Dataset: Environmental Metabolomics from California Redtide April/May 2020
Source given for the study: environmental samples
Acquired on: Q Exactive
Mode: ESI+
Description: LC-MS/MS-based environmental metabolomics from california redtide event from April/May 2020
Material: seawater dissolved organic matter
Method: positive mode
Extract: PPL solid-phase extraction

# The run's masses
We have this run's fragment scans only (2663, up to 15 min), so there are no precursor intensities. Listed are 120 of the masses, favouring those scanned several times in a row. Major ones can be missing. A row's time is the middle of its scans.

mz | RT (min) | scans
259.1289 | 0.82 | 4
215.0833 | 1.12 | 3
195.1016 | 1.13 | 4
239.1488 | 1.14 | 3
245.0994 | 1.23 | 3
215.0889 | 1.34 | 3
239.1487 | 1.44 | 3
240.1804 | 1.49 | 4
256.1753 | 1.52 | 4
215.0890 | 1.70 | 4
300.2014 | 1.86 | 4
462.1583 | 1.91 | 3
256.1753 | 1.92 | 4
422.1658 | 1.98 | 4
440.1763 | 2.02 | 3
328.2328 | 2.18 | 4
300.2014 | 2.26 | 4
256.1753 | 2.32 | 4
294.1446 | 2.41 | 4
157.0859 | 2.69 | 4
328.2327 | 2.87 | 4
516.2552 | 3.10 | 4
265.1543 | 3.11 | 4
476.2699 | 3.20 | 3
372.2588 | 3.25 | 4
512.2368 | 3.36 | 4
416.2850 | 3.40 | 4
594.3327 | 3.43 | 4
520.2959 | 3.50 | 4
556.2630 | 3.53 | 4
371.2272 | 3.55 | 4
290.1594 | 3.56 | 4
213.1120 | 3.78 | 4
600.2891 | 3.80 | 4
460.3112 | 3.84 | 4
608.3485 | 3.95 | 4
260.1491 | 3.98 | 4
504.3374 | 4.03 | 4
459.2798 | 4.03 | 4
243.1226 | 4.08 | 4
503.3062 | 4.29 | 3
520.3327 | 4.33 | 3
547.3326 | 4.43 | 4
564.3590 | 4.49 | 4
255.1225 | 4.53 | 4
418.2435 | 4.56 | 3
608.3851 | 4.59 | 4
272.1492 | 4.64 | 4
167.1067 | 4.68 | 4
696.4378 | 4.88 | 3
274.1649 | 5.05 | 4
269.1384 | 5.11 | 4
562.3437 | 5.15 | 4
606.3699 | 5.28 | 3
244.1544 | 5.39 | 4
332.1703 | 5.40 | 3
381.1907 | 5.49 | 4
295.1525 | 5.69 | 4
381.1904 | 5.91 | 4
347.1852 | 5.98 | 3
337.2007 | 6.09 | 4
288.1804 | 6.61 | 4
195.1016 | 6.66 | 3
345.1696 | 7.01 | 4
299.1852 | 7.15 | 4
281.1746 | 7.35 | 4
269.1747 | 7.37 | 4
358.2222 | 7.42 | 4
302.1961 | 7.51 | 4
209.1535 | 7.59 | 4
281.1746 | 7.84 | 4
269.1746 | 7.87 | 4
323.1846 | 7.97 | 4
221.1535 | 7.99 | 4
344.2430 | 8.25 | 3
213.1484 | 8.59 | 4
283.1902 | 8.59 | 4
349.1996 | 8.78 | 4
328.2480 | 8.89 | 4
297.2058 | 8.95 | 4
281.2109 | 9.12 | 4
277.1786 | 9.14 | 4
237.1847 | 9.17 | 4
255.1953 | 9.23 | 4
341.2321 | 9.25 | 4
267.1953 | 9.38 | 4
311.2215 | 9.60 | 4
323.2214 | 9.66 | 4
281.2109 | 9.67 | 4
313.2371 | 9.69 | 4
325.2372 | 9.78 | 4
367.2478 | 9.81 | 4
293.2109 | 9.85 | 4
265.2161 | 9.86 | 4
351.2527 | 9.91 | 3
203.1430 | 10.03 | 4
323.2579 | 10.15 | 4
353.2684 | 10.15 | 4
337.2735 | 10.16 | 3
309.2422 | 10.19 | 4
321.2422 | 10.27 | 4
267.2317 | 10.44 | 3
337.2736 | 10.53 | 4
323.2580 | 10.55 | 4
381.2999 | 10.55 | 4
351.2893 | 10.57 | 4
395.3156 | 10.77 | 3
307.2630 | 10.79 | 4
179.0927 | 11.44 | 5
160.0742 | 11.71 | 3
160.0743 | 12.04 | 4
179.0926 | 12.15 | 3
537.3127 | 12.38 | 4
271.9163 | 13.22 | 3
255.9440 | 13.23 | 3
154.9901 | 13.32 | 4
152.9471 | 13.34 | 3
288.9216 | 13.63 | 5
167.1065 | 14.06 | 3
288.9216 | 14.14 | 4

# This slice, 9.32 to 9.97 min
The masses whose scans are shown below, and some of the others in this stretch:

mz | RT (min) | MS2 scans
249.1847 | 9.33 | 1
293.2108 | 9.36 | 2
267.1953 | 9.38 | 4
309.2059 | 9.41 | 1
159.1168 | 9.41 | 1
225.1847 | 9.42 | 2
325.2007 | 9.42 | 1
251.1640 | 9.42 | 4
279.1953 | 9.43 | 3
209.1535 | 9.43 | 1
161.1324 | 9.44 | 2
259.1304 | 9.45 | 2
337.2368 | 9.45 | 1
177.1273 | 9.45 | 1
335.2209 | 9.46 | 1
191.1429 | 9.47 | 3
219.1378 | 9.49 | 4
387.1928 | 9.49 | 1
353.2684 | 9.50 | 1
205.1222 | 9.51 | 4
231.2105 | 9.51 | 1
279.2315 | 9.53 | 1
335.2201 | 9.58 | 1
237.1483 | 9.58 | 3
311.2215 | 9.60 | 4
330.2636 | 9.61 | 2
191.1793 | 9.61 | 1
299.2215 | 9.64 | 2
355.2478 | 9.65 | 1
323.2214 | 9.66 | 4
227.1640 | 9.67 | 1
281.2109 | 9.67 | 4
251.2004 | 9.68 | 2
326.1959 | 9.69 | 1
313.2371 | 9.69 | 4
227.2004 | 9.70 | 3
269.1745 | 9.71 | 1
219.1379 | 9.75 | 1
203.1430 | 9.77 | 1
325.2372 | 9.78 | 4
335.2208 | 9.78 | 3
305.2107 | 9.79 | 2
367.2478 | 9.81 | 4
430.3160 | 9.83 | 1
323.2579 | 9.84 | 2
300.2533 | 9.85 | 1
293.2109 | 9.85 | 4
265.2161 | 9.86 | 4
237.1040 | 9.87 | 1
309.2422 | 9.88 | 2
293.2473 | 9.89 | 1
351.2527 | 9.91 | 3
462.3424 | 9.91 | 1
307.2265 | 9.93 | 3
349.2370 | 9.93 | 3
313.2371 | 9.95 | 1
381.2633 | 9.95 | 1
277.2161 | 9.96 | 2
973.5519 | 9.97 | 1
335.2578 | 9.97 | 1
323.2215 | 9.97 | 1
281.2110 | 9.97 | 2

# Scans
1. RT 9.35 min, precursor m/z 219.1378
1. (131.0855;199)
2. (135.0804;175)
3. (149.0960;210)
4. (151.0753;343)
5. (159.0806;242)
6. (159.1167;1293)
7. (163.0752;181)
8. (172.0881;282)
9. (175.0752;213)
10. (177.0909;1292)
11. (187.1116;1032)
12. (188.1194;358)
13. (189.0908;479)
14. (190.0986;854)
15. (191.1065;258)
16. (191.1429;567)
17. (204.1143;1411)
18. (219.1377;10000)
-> Fragments: 191.1429 C13H19O+, 189.0908 C12H13O2+, 187.1116 C13H15O+, 177.0909 C11H13O2+, 159.1167 C12H15+, 151.0753 C9H11O2+. Composition C14H19O2+; not identified further.

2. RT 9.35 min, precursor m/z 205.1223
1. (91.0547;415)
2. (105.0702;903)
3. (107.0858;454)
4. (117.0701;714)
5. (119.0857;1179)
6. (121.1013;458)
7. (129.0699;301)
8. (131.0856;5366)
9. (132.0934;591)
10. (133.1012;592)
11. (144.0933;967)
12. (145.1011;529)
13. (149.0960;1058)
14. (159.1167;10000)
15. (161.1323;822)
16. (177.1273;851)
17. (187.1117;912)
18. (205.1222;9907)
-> Fragments: 187.1117 C13H15O+, 177.1273 C12H17O+, 159.1167 C12H15+, 131.0856 C10H11+, 119.0857 C9H11+, 105.0702 C8H9+. Composition C13H17O2+; not identified further.

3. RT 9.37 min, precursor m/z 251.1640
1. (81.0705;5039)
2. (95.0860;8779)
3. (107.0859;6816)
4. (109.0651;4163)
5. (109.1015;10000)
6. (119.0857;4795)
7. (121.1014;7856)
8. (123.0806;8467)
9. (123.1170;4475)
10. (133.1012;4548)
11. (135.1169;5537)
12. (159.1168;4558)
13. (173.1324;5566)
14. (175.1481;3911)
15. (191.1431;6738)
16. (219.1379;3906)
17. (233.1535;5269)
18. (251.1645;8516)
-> Assigned product ions: 109.1015 C8H13+, 95.0860 C7H11+. Level 3: related to the [M+H-H2O]+ ion of 5-hydroxyculmorin, CC1(C)C(O)CCC2(C)C3C(O)CC2(C)C(O)C31, with +O -H2 (+13.9793 Da). (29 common, 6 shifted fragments) Ion formula C15H23O3+. Likely change: CH2 oxidized to a carbonyl. The formula is firmer than the structure.

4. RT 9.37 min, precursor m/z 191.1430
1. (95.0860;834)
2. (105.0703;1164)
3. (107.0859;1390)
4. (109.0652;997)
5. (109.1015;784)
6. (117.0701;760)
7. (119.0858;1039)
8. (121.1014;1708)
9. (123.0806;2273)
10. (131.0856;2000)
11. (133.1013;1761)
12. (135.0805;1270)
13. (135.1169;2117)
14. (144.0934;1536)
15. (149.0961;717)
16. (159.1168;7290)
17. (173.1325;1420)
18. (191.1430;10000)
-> Peaks explained: 173.1325 C13H17+, 159.1168 C12H15+, 131.0856 C10H11+, 107.0859 C8H11+. Composition C13H19O+; not identified further.

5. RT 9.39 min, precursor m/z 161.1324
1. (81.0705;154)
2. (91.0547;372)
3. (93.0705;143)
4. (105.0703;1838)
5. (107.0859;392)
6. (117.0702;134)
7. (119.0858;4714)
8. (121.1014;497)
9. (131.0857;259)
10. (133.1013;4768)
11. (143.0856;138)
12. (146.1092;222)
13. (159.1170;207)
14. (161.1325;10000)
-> Assigned product ions: 119.0858 C9H11+, 107.0859 C8H11+, 105.0703 C8H9+, 91.0547 C7H7+. Composition C12H17+; not identified further.

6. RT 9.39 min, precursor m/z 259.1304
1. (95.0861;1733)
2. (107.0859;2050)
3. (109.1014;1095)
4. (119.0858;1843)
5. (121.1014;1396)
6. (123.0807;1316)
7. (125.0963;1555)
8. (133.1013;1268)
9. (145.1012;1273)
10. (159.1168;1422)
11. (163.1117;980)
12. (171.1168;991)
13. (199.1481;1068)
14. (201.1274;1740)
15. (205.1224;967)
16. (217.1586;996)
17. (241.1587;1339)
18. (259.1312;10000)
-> Composition C14H20NaO3+; not identified further. Another ion of the same compound would help confirm this.

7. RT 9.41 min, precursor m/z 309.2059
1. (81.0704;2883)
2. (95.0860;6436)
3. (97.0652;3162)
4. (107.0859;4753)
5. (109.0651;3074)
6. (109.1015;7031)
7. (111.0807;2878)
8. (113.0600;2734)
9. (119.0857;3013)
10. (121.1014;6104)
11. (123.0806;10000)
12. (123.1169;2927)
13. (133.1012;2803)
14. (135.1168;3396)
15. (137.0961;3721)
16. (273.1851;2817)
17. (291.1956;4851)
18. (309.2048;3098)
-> Fragments: 109.1015 C8H13+, 95.0860 C7H11+. Composition C18H29O4+; not identified further.

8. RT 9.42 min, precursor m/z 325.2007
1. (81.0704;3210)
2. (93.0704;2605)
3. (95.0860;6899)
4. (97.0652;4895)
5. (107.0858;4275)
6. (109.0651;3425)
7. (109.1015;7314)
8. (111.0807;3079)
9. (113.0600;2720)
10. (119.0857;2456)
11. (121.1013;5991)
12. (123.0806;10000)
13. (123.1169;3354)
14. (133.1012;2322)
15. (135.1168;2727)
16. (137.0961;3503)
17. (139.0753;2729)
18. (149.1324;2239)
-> Ion formula probably C18H29O5+.

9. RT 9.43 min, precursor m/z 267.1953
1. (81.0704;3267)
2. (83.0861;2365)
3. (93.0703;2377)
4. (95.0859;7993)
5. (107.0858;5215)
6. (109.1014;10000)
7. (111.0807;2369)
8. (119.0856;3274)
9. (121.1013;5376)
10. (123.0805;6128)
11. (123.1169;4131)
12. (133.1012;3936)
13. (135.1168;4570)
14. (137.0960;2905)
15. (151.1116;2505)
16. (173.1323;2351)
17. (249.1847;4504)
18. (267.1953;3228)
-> Peaks explained: 249.1847 C16H25O2+, 109.1014 C8H13+, 107.0858 C8H11+, 95.0859 C7H11+. Composition C16H27O3+; not identified further.

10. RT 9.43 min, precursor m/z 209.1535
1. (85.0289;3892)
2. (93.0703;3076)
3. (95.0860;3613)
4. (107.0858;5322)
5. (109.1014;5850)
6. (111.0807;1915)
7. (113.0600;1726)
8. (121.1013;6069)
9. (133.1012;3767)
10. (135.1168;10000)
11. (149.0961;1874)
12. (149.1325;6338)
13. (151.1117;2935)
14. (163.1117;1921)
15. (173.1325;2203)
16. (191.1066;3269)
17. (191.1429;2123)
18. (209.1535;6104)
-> Composition C13H21O2+; not identified further.

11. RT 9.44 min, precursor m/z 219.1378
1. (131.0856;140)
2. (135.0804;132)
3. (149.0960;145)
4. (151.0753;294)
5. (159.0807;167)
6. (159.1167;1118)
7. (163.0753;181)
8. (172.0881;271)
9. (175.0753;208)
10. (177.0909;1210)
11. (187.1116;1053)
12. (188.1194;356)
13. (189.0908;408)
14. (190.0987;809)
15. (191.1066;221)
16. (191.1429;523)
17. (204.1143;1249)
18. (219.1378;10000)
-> Fragment formulas: 191.1429 C13H19O+, 189.0908 C12H13O2+, 187.1116 C13H15O+, 177.0909 C11H13O2+, 159.1167 C12H15+, 151.0753 C9H11O2+. Composition C14H19O2+; not identified further.

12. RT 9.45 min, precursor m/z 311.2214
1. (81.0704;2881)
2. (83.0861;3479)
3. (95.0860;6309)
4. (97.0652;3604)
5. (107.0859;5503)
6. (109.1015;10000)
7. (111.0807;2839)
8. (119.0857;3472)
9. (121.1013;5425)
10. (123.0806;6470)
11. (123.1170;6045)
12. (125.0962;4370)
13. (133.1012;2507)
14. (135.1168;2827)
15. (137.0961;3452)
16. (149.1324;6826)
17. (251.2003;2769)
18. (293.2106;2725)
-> Peaks explained: 149.1324 C11H17+, 109.1015 C8H13+. Composition C18H31O4+; not identified further.

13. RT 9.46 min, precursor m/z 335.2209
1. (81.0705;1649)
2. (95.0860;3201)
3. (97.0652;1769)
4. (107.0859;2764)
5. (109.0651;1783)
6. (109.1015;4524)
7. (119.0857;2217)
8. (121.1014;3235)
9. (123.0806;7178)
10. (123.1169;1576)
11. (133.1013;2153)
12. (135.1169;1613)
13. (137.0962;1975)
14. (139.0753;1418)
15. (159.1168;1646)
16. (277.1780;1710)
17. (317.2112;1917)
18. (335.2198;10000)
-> Fragments: 317.2112 C20H29O3+, 119.0857 C9H11+, 109.1015 C8H13+, 109.0651 C7H9O+, 107.0859 C8H11+, 95.0860 C7H11+. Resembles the [M+H-H2O]+ spectrum of FA 18:3;O2 (m/z 293.2111); the precursor differs by +C2H2O. (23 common, 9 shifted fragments) That gives C20H31O4+. The scaffold is a hypothesis.

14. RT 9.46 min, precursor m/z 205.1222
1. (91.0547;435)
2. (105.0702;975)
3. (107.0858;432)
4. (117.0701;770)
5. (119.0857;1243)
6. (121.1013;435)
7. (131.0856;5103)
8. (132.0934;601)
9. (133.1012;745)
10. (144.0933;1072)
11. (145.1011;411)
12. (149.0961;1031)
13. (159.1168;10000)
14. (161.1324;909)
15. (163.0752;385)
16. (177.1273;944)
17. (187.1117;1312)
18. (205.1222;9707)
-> Fragments: 187.1117 C13H15O+, 177.1273 C12H17O+, 159.1168 C12H15+, 131.0856 C10H11+, 119.0857 C9H11+, 105.0702 C8H9+. Composition C13H17O2+; not identified further.

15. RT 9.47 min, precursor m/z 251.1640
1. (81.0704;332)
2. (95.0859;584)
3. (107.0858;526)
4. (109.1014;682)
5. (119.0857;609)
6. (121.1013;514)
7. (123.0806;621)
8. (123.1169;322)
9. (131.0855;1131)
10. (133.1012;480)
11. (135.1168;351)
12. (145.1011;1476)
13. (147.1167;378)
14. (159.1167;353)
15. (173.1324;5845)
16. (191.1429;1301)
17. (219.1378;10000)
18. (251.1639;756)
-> Assigned ions: 219.1378 C14H19O2+, 173.1324 C13H17+. Ion C15H23O3+, likely [M+H]+ of C15H22O3; structure open.
Candidates for C15H22O3 [M+H]+, with the chance of each:
- C=C1C2CCC(C)(C)C1CCC(=O)C2C(=O)OC 6%
- 3-(2-adamantyl)-2-(methoxymethyl)prop-2-enoic acid, COCC(=CC1C2CC3CC(C2)CC1C3)C(=O)O 4%
- something else 90%

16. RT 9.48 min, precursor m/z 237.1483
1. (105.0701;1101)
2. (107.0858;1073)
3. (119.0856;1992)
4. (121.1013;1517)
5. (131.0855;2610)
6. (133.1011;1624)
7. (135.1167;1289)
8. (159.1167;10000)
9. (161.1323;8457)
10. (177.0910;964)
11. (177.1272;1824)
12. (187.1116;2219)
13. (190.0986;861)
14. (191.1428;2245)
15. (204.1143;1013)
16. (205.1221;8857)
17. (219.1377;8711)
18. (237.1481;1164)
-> Fragment formulas: 219.1377 C14H19O2+, 205.1221 C13H17O2+, 191.1428 C13H19O+, 161.1323 C12H17+, 159.1167 C12H15+, 131.0855 C10H11+. Ion C14H21O3+, likely [M+H]+ of C14H20O3; structure open.

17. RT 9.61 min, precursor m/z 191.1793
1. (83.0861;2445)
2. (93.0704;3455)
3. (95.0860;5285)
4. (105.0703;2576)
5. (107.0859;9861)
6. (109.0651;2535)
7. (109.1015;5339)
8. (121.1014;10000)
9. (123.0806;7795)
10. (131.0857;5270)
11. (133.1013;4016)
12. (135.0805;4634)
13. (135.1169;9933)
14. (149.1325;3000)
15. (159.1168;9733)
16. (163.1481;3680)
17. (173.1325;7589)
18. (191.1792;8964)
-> Fragment formulas: 109.1015 C8H13+, 107.0859 C8H11+. Composition C14H23+; not identified further.

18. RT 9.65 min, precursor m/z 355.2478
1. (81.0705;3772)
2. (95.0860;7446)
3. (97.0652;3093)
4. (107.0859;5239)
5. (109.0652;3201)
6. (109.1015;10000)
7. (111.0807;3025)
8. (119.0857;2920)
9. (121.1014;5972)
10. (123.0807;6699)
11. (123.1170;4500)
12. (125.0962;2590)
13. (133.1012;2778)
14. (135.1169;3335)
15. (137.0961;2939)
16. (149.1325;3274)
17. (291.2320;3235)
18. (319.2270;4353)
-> Assigned product ions: 319.2270 C20H31O3+, 123.1170 C9H15+, 109.1015 C8H13+, 107.0859 C8H11+, 95.0860 C7H11+, 81.0705 C6H9+. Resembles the [M+H]+ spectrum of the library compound (CC1=C(CCC(C)CC(=O)O)C2(C)CCCC(C)(C)C2C(=O)C1, m/z 321.2424); the precursor differs by +H2O2. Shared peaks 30, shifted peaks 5. So [M+H]+ of C20H34O5. Treat the relationship as a lead only.

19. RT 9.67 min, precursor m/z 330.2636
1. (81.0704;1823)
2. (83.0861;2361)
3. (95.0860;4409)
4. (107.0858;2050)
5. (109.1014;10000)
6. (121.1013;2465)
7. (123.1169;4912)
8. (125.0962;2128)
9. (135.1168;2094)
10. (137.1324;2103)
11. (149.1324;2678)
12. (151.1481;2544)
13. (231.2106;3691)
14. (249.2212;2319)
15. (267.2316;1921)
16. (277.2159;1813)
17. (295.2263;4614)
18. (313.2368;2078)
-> Ion C18H36NO4+, likely [M+NH4]+ of C18H32O4; structure open.

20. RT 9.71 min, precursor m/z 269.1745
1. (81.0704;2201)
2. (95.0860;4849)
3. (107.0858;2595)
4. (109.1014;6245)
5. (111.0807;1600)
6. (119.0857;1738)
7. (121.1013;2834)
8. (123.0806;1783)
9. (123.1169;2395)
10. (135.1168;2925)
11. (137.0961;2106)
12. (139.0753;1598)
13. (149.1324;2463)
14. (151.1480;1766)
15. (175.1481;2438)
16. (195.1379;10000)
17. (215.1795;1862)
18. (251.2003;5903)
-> Fragment formulas: 195.1379 C12H19O2+, 109.1014 C8H13+, 95.0860 C7H11+. Composition C15H25O4+; not identified further.

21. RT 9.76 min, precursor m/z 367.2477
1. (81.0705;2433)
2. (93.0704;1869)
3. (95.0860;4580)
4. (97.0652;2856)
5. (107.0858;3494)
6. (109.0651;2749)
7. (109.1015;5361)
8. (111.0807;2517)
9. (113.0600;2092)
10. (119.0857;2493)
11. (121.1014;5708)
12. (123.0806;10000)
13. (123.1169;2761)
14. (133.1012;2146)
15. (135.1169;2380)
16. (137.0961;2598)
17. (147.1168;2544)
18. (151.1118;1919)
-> Assigned ions: 109.1015 C8H13+, 107.0858 C8H11+, 97.0652 C6H9O+, 95.0860 C7H11+. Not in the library, but it fragments like a known compound (CC1=C(CCC(C)CC(=O)O)C2(C)CCCC(C)(C)C2C(=O)C1) offset by +46.0055 = +CH2O2. (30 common, 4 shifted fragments) Ion C21H35O5+, neutral C21H34O5. The scaffold is a hypothesis.

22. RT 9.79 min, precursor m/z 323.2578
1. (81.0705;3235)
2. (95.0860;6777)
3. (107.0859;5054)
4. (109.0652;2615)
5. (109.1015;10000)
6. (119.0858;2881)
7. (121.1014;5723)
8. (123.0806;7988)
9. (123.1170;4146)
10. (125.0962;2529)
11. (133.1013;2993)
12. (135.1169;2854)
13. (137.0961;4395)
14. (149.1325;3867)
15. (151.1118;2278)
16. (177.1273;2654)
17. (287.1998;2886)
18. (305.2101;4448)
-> Composition C20H35O3+; not identified further.

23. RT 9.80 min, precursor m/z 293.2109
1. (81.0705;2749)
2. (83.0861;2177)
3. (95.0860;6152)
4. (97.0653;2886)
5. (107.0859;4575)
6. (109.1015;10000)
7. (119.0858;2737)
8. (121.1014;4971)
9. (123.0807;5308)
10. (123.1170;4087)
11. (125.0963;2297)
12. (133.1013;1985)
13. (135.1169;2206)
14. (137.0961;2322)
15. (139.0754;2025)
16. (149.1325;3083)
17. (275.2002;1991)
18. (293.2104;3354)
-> Fragment formulas: 123.1170 C9H15+, 109.1015 C8H13+, 107.0859 C8H11+, 95.0860 C7H11+. Composition C18H29O3+; not identified further.

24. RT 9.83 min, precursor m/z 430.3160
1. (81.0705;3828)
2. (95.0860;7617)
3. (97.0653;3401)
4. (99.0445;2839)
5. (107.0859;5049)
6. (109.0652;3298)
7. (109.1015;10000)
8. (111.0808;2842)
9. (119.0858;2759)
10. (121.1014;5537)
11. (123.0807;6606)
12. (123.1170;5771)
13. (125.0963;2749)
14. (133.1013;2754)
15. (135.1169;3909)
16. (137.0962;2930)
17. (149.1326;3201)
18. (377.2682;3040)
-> Assigned product ions: 123.1170 C9H15+, 109.1015 C8H13+, 95.0860 C7H11+. Composition C23H44NO6+; not identified further.

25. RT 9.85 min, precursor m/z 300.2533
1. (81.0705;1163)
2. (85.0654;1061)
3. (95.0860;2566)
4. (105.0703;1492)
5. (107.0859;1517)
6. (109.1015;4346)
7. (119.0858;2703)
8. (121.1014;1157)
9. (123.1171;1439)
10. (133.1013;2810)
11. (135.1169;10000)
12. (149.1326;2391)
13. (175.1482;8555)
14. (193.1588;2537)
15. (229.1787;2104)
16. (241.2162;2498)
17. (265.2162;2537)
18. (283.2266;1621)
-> Fragment formulas: 119.0858 C9H11+, 109.1015 C8H13+, 95.0860 C7H11+. Composition C17H34NO3+; not identified further.

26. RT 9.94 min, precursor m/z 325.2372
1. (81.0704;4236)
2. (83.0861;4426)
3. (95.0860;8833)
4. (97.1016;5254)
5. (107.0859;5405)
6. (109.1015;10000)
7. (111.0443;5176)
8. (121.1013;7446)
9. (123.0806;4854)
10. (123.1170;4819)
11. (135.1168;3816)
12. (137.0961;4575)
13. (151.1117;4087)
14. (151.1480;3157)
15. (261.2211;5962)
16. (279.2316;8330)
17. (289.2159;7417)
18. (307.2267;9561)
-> Assigned product ions: 307.2267 C19H31O3+, 109.1015 C8H13+. Composition C19H33O4+; not identified further.

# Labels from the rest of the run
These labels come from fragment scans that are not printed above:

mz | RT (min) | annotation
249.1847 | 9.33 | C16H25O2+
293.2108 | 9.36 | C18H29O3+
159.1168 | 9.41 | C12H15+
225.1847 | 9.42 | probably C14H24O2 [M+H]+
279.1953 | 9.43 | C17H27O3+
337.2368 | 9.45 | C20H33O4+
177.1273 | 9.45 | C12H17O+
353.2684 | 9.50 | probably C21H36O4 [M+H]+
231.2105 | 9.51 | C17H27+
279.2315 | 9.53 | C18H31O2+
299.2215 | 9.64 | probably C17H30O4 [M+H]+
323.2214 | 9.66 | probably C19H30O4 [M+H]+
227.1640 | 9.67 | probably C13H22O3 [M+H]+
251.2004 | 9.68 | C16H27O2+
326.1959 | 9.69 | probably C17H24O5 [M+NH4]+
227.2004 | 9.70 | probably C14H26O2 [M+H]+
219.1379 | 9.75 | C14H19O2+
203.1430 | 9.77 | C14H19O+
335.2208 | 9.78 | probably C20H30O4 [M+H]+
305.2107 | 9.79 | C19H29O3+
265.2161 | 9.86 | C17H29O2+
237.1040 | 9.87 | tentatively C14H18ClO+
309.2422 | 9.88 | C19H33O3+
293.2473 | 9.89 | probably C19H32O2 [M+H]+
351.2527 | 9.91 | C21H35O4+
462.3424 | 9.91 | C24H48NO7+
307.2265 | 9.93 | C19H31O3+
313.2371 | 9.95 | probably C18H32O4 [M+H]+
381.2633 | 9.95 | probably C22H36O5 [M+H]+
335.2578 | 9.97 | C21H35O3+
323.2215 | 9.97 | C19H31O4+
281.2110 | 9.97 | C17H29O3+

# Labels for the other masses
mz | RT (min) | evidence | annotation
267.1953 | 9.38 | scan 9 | C16H27O3+
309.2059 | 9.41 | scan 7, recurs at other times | C18H29O4+ (perhaps background, or a peak's tail)
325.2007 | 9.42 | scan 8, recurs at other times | tentatively C18H29O5+ (perhaps background, or a peak's tail)
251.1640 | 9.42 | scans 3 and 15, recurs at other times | probably C15H22O3 [M+H]+ (perhaps background, or a peak's tail)
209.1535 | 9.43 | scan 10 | C13H21O2+
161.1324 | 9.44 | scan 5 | C12H17+
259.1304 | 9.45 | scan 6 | probably C14H20NaO3+
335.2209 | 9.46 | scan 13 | C20H31O4+
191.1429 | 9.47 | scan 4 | C13H19O+
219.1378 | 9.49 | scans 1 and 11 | C14H19O2+
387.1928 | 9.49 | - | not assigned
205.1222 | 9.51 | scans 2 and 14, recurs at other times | C13H17O2+ (perhaps background, or a peak's tail)
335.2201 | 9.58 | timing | probably [M+Na]+ of the molecule that gives 330.2636 (C18H32O4)
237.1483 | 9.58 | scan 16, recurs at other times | probably C14H20O3 [M+H]+ (perhaps background, or a peak's tail)
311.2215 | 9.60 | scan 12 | C18H31O4+
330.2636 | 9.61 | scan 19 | probably C18H32O4 [M+NH4]+
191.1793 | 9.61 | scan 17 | C14H23+
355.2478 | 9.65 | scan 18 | probably C20H34O5 [M+H]+
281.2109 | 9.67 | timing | probably [M+H-H2O]+ of the molecule that gives 299.2215 (C17H30O4)
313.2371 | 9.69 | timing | probably [M+H]+ of the molecule that gives 330.2636 (C18H32O4)
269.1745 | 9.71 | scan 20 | C15H25O4+
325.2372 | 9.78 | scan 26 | C19H33O4+
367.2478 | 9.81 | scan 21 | C21H35O5+
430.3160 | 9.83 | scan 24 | C23H44NO6+
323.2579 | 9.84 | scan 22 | C20H35O3+
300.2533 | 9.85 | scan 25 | C17H34NO3+
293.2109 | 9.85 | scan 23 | C18H29O3+
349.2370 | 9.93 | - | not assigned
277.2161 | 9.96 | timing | probably [M+H-2H2O]+ of the molecule that gives 313.2371 (C18H32O4)
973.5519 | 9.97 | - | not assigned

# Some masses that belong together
- At 9.61 min, 3 masses probably come from one molecule, C18H32O4: 330.2636 [M+NH4]+, 313.2371 [M+H]+ and 335.2201 [M+Na]+.
- At 9.64 min, 2 masses probably come from one molecule, C17H30O4: 299.2215 [M+H]+ and 281.2109 [M+H-H2O]+.
- At 9.95 min, 2 masses probably come from one molecule, C18H32O4: 313.2371 [M+H]+ and 277.2161 [M+H-2H2O]+.